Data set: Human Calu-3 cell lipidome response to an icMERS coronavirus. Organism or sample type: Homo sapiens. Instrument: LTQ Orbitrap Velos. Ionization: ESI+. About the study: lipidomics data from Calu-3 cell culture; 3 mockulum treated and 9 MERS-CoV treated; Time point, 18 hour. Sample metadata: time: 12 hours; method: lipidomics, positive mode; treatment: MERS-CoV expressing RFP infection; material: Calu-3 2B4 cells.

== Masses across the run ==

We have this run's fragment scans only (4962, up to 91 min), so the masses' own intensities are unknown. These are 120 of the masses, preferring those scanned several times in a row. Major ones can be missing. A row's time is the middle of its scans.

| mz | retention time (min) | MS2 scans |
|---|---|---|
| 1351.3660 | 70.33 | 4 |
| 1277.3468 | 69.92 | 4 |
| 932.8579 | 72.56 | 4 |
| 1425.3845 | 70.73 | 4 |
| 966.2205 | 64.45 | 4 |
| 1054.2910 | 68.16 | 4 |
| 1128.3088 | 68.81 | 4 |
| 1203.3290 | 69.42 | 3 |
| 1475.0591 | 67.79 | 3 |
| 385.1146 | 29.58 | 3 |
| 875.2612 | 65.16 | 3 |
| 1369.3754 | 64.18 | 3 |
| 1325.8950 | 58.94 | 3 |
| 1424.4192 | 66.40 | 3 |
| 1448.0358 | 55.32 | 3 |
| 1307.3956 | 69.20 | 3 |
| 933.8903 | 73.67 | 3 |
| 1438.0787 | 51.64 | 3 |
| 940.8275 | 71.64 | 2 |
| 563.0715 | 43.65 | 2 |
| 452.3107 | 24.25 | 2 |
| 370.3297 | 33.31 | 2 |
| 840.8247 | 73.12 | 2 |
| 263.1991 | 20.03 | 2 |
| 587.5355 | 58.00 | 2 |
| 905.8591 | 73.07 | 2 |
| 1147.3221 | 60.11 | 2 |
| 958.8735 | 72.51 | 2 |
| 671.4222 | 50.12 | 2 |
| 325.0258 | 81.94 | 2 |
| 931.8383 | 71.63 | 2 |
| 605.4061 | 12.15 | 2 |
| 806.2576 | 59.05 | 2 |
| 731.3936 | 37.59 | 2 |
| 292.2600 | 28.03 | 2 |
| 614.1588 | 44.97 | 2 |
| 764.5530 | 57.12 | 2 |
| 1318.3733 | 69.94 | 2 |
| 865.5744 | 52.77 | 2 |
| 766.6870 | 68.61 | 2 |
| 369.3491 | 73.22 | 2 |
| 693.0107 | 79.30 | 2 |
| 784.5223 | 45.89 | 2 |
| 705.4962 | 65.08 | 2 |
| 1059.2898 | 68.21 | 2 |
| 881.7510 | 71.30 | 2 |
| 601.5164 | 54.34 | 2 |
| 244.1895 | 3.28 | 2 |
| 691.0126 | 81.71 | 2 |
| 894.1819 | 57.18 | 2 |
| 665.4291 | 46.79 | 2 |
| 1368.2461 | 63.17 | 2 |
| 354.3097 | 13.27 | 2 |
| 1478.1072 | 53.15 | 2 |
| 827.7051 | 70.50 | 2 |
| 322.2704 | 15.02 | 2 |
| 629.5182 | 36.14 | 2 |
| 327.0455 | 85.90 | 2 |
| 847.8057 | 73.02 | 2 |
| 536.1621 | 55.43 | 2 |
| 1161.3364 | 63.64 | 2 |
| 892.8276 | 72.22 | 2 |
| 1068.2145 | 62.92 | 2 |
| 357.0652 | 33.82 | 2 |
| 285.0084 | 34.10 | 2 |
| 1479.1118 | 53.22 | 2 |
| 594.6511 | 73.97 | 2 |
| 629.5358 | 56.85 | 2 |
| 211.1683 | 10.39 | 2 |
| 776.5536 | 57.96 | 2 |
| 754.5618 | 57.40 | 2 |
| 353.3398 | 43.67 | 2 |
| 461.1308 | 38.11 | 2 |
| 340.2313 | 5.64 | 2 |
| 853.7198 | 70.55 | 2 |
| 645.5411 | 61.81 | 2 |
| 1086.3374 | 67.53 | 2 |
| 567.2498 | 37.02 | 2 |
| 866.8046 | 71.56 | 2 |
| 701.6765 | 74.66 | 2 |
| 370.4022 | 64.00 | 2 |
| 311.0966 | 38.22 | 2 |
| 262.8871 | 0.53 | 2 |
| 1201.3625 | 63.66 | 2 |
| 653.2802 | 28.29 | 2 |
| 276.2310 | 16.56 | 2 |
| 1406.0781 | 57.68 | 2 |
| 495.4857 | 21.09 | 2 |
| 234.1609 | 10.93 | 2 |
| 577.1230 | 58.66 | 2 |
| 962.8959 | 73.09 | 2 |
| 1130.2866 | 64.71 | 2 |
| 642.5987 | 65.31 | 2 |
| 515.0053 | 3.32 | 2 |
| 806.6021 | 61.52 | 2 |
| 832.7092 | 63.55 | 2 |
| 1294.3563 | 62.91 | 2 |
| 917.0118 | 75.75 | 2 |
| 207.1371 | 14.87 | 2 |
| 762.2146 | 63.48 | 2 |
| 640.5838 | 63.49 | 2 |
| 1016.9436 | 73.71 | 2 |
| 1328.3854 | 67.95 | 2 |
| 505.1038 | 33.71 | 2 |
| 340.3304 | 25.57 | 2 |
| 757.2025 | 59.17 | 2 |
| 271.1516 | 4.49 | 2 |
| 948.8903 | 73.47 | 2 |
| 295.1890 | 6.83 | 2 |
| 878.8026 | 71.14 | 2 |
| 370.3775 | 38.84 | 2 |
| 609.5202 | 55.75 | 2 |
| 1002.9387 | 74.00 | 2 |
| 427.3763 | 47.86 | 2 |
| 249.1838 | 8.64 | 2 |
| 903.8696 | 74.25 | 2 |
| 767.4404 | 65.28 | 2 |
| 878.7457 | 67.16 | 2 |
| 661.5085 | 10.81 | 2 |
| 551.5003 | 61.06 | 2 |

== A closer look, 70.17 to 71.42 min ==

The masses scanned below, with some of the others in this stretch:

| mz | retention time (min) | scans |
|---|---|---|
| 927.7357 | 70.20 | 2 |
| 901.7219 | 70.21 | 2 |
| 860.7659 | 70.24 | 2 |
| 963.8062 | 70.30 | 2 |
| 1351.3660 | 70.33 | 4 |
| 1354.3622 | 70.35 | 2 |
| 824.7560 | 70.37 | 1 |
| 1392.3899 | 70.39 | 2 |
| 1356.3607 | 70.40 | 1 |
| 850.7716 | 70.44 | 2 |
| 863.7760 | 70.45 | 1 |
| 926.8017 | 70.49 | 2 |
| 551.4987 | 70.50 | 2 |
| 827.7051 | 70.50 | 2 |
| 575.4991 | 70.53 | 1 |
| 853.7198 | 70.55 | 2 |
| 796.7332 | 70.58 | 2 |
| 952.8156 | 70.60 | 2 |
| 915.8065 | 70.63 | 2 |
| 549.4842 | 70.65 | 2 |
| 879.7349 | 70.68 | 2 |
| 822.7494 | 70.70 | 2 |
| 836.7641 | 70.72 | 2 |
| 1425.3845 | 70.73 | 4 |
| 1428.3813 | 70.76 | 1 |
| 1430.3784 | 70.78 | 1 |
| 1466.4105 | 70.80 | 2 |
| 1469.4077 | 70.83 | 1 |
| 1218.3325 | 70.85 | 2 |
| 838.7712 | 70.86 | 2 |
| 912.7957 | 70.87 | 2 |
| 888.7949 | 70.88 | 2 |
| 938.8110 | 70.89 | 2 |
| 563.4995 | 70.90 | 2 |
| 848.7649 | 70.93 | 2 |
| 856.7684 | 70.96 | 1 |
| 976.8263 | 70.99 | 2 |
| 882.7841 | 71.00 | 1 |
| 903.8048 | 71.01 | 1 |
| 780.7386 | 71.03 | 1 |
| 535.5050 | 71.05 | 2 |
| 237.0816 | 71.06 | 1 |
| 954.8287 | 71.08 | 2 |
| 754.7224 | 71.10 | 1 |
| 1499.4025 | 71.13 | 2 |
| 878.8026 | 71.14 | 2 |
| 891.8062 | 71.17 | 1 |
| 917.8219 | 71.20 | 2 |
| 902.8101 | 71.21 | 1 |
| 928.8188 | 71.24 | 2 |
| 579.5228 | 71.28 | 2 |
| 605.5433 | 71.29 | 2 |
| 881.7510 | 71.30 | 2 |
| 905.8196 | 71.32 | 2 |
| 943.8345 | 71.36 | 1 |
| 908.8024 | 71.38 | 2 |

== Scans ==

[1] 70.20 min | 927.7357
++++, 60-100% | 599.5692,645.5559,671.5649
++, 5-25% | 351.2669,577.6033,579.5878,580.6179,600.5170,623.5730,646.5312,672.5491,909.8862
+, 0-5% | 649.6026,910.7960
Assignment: Ion formula C59H100NaO6+; adduct and structure open. A better scan would help confirm this.

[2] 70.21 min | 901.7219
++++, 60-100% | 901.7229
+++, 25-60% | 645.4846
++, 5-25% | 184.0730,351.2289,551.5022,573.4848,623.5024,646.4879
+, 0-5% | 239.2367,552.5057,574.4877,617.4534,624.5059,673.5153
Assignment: Tentative composition C57H98NaO6+.
Peak assignments: 239.2367: C16H31O+; 351.2289: C22H32NaO2+; 617.4534: C39H62NaO4+; 645.4846: C41H66NaO4+; 673.5153: C43H70NaO4+; 901.7229: C57H98NaO6+ (precursor)

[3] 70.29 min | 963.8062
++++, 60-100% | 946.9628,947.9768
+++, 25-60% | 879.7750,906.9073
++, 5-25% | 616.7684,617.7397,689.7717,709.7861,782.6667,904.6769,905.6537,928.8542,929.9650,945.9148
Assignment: Tentative composition C61H107N2O6+. Another ion of the same compound would help confirm this.

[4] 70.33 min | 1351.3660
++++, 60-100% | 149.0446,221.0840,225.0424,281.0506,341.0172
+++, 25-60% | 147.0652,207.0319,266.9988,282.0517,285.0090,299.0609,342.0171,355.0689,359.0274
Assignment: Fragments with one fitting formula: 149.0446 C5H9O5+, 147.0652 C6H11O4+.

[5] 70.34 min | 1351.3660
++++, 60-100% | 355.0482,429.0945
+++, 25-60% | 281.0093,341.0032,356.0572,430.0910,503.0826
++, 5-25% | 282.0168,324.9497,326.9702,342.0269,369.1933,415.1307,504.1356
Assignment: Likely siloxane background ion. A better scan would help confirm this.

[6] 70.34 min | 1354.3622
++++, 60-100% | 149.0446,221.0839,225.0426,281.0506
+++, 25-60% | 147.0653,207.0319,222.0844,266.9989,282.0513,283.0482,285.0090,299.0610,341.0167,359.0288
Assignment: Fragments with one fitting formula: 149.0446 C5H9O5+, 147.0653 C6H11O4+.

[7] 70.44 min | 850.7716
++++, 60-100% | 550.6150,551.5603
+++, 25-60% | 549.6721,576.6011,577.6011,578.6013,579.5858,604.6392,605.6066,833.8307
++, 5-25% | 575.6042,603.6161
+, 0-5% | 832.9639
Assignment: Tentative composition C53H102NO6+. The selected precursor is its M+2 isotope peak.

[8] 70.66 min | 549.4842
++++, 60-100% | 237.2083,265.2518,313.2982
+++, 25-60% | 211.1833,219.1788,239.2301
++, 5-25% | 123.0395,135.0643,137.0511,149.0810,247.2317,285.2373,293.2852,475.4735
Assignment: Ion formula C35H65O4+; adduct and structure open. A better scan would help confirm this.

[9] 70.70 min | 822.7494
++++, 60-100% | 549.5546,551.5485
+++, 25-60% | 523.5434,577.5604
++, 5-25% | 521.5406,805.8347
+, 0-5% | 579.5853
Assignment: Tentative composition C51H100NO6+. A better scan would help confirm this.

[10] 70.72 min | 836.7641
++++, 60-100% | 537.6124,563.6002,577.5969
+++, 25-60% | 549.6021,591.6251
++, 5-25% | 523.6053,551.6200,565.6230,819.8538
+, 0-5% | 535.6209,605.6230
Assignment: Tentative composition C52H102NO6+. A better scan would help confirm this.

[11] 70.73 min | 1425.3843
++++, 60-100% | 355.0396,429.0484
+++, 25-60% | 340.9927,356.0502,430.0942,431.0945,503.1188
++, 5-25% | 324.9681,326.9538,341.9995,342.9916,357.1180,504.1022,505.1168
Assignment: Likely siloxane background ion. A better scan would help confirm this.

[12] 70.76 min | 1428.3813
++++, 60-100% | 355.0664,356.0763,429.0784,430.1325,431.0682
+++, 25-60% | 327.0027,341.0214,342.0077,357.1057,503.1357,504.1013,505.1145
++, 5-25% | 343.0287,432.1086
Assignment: Likely siloxane background ion. A better scan would help confirm this.

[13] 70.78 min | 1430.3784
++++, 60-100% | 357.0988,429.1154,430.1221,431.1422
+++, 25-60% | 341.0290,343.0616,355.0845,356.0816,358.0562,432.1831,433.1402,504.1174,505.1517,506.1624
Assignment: Likely siloxane background ion. A better scan would help confirm this.

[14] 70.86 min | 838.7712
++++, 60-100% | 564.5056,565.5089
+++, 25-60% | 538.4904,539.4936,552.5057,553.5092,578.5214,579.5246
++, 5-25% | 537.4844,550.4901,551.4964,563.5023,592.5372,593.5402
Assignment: No confident match or formula.

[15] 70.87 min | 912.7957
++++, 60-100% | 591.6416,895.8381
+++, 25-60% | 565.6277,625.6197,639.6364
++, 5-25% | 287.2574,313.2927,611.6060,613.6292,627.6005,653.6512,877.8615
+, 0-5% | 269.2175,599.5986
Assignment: Tentative composition C58H106NO6+.

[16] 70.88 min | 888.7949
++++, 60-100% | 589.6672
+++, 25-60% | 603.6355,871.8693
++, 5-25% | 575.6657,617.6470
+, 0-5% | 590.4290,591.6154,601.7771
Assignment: Tentative composition C56H106NO6+. A better scan would help confirm this.

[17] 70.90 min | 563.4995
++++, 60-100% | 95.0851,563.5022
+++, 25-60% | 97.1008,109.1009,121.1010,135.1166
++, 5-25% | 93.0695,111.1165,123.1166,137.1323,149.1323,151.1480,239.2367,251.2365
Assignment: Tentative composition C36H67O4+.
Peak assignments: 93.0695: C7H9+; 95.0851: C7H11+; 97.1008: C7H13+; 109.1009: C8H13+; 111.1165: C8H15+; 121.1010: C9H13+; 123.1166: C9H15+; 135.1166: C10H15+; 137.1323: C10H17+; 149.1323: C11H17+; 151.1480: C11H19+; 239.2367: C16H31O+; 251.2365: C17H31O+; 563.5022: C36H67O4+ (precursor)

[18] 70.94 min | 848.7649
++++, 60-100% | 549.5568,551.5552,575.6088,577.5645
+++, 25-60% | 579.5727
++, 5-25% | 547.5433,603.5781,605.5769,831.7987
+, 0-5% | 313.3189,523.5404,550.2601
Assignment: Tentative composition C53H102NO6+. A better scan would help confirm this.

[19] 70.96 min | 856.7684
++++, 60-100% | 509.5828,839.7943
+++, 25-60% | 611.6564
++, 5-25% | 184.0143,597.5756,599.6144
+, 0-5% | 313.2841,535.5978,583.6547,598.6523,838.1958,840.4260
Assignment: Tentative composition C55H102NO5+. A better scan would help confirm this.

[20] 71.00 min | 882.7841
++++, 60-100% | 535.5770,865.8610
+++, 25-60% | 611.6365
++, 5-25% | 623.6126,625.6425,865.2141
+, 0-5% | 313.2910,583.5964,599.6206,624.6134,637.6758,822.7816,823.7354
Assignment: Tentative composition C57H104NO5+. A better scan would help confirm this.

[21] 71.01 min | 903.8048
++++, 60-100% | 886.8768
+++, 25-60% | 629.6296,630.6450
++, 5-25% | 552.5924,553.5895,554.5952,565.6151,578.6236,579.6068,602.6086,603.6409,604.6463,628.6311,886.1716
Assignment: Tentative composition C56H107N2O6+. Another ion of the same compound would help confirm this.

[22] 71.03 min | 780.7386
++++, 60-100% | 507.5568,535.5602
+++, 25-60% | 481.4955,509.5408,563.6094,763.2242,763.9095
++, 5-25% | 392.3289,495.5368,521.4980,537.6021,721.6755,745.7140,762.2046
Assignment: Tentative composition C49H98NO5+.

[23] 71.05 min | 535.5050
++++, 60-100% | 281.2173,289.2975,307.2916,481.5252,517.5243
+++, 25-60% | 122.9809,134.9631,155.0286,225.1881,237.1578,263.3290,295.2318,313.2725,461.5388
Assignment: Unknown.

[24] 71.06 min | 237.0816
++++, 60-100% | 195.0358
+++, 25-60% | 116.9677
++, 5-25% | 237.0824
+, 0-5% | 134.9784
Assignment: Likely inorganic or metal-containing ion.

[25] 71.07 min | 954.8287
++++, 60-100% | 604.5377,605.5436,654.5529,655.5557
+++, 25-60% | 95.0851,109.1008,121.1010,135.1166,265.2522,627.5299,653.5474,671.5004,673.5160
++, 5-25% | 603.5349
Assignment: Fragments with one fitting formula: 135.1166 C10H15+, 121.1010 C9H13+, 109.1008 C8H13+, 95.0851 C7H11+.

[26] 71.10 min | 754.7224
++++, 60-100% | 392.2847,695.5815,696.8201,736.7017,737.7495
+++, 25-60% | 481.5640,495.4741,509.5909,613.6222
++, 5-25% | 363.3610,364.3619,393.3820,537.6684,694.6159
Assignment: Tentative composition C47H96NO5+. A better scan would help confirm this.

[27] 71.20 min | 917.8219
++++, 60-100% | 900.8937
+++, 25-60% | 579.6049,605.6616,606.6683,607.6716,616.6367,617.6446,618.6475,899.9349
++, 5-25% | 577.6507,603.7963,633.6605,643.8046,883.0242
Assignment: Tentative composition C57H109N2O6+. A better scan would help confirm this.

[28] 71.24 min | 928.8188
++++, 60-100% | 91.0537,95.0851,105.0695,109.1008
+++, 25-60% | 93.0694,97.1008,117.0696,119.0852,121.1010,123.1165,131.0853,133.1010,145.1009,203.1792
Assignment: Tentative composition C59H108NO6+.

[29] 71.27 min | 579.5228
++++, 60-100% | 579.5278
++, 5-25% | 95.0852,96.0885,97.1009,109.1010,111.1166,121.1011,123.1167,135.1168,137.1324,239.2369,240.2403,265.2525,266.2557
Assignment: Fragments with one fitting formula: 137.1324 C10H17+, 135.1168 C10H15+, 123.1167 C9H15+, 121.1011 C9H13+, 111.1166 C8H15+, 109.1010 C8H13+, 97.1009 C7H13+, 95.0852 C7H11+.

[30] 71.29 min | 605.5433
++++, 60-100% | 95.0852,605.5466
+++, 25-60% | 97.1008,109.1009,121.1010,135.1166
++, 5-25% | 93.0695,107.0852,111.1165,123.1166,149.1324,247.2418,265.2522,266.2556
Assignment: Fragments with one fitting formula: 149.1324 C11H17+, 135.1166 C10H15+, 123.1166 C9H15+, 121.1010 C9H13+, 111.1165 C8H15+, 109.1009 C8H13+, 107.0852 C8H11+, 97.1008 C7H13+, 95.0852 C7H11+, 93.0695 C7H9+.

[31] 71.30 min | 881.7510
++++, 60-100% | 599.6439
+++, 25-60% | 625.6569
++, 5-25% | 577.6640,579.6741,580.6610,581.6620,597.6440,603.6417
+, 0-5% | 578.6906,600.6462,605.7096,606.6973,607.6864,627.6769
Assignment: C55H102NaO6+; most likely C55H102O6 as [M+Na]+. No structure assigned. A better scan would help confirm this.
Peak assignments: 577.6640: C41H85+; 603.6417: C42H83O+

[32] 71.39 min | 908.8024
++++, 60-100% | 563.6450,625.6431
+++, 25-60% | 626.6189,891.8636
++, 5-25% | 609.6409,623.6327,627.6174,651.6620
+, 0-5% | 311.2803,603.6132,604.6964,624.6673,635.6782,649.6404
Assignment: Tentative composition C59H106NO5+. Another ion of the same compound would help confirm this.

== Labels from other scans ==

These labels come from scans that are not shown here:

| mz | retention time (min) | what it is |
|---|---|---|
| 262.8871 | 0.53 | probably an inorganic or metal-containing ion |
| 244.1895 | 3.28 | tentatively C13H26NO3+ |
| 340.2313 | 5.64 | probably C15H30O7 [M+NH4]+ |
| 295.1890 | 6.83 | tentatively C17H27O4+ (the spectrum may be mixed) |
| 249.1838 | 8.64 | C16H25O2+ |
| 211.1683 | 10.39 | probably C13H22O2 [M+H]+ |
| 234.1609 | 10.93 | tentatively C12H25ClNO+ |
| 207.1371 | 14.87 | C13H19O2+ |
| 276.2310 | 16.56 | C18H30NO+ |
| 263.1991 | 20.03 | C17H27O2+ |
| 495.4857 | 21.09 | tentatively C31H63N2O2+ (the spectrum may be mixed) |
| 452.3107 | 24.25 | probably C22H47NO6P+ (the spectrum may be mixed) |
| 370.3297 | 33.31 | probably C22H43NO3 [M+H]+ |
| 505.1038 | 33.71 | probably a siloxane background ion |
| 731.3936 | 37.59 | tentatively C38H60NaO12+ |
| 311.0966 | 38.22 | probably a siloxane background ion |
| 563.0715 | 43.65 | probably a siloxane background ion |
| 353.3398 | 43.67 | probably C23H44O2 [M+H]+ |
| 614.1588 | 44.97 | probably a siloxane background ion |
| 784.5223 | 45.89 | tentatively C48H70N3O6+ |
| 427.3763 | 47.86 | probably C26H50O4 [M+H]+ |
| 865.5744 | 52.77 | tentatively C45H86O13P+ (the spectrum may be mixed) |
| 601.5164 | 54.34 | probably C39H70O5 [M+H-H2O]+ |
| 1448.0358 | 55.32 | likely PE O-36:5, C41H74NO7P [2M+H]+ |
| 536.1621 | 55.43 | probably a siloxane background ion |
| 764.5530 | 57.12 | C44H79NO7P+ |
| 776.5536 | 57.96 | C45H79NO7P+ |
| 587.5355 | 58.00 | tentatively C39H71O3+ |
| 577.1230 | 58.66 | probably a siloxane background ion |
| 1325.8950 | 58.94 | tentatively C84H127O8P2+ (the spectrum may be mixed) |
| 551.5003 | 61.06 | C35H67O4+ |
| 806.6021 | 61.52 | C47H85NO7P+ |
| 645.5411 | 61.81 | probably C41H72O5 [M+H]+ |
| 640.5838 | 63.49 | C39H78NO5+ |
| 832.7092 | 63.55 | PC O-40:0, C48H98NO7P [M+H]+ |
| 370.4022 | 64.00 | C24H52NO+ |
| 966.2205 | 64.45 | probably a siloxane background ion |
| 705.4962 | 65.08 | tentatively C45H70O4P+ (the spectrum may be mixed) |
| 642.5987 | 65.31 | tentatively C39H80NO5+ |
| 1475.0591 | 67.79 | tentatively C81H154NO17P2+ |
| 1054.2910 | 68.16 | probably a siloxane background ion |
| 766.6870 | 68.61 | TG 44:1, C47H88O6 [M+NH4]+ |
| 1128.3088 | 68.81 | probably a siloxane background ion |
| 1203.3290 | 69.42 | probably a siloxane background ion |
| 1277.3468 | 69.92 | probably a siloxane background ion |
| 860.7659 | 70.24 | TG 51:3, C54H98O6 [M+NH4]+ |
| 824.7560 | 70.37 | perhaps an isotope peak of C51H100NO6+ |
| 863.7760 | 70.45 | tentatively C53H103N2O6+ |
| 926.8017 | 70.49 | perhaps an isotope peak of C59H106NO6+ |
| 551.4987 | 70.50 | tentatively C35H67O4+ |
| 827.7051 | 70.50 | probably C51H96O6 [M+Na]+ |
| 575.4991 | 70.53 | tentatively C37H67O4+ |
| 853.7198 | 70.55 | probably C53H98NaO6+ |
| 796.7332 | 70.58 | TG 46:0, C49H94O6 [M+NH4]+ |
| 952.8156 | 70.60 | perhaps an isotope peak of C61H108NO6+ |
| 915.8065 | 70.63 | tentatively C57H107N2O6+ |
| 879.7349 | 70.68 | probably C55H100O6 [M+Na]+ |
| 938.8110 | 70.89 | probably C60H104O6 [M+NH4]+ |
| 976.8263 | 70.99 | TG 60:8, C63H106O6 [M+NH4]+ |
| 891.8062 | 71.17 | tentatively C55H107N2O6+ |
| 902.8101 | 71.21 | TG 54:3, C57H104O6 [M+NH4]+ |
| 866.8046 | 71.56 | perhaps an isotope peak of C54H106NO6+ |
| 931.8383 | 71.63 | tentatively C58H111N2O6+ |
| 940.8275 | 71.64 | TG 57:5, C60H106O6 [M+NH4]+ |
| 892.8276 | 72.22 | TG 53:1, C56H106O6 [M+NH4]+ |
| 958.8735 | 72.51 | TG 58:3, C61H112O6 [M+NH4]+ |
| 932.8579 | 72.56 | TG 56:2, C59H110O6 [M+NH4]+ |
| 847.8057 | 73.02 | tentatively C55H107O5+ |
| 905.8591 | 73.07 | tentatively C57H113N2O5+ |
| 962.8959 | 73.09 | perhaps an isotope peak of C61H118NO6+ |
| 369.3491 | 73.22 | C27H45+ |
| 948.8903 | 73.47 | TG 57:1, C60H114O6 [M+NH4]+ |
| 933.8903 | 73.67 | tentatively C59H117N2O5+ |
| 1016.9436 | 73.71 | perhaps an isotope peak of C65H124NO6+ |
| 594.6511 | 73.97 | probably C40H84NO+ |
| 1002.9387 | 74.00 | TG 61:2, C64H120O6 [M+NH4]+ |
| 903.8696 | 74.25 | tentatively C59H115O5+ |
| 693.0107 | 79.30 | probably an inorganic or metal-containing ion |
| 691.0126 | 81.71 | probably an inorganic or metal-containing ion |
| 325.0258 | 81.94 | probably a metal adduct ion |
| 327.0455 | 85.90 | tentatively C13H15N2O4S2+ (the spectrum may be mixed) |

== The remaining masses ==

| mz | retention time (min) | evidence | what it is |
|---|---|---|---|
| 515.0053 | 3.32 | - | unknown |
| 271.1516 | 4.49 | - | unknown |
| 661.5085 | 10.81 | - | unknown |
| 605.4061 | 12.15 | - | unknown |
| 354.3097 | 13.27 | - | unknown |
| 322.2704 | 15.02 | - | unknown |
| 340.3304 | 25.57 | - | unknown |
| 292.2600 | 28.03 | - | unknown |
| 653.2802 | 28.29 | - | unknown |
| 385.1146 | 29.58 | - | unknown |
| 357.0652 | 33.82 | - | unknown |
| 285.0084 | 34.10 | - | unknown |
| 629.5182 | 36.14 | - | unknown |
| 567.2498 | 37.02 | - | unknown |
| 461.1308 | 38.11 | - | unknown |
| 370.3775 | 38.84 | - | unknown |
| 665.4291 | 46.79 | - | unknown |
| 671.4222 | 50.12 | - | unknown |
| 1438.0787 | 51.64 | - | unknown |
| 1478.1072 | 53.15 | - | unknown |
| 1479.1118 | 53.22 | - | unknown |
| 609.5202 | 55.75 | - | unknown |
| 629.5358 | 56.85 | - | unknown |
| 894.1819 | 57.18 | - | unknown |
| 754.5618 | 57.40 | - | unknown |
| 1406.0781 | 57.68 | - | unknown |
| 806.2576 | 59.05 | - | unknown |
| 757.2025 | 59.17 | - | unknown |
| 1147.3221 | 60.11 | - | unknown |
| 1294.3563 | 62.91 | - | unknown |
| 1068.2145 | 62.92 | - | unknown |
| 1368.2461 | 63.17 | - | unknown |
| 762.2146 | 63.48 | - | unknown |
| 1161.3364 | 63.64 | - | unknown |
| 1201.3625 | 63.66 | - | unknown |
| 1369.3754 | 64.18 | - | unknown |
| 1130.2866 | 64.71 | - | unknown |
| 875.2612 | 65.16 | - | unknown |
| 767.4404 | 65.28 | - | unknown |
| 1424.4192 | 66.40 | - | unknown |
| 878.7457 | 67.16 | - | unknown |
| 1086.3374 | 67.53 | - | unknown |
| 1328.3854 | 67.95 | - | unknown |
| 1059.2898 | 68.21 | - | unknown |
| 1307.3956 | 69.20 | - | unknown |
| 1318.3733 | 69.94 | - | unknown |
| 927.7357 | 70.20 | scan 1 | probably C59H100NaO6+ |
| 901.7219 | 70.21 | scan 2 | tentatively C57H98NaO6+ |
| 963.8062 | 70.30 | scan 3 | tentatively C61H107N2O6+ |
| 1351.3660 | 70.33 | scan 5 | probably a siloxane background ion |
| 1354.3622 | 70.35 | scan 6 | unknown |
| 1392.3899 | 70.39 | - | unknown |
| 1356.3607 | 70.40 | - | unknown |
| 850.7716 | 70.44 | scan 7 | perhaps an isotope peak of C53H102NO6+ |
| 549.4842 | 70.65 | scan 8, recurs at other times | probably C35H65O4+ (perhaps background, or a peak's tail) |
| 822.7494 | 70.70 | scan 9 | tentatively C51H100NO6+ |
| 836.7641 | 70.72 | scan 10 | tentatively C52H102NO6+ |
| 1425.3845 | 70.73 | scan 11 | probably a siloxane background ion |
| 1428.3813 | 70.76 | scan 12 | probably a siloxane background ion |
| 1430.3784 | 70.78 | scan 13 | probably a siloxane background ion |
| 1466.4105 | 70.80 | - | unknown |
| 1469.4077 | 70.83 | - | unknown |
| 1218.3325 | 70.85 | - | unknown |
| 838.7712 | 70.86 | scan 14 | unknown |
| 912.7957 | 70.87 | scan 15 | tentatively C58H106NO6+ |
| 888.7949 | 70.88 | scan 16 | tentatively C56H106NO6+ |
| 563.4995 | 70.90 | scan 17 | tentatively C36H67O4+ |
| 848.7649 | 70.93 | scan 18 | tentatively C53H102NO6+ |
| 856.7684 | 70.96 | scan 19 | tentatively C55H102NO5+ |
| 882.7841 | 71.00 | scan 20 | tentatively C57H104NO5+ |
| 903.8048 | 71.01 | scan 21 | tentatively C56H107N2O6+ |
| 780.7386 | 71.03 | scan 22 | tentatively C49H98NO5+ |
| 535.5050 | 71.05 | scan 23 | unknown |
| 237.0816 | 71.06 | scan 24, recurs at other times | probably an inorganic or metal-containing ion (perhaps background, or a peak's tail) |
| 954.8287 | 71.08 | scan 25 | unknown |
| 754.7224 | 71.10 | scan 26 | tentatively C47H96NO5+ |
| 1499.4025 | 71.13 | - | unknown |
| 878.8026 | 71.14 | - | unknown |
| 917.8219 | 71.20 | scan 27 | tentatively C57H109N2O6+ |
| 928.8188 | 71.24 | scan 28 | perhaps an isotope peak of C59H108NO6+ |
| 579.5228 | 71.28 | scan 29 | unknown |
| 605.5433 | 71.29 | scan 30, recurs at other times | unknown (perhaps background, or a peak's tail) |
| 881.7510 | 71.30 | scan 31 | probably C55H102O6 [M+Na]+ |
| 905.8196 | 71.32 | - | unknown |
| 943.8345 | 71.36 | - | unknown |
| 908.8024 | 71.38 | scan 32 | tentatively C59H106NO5+ |
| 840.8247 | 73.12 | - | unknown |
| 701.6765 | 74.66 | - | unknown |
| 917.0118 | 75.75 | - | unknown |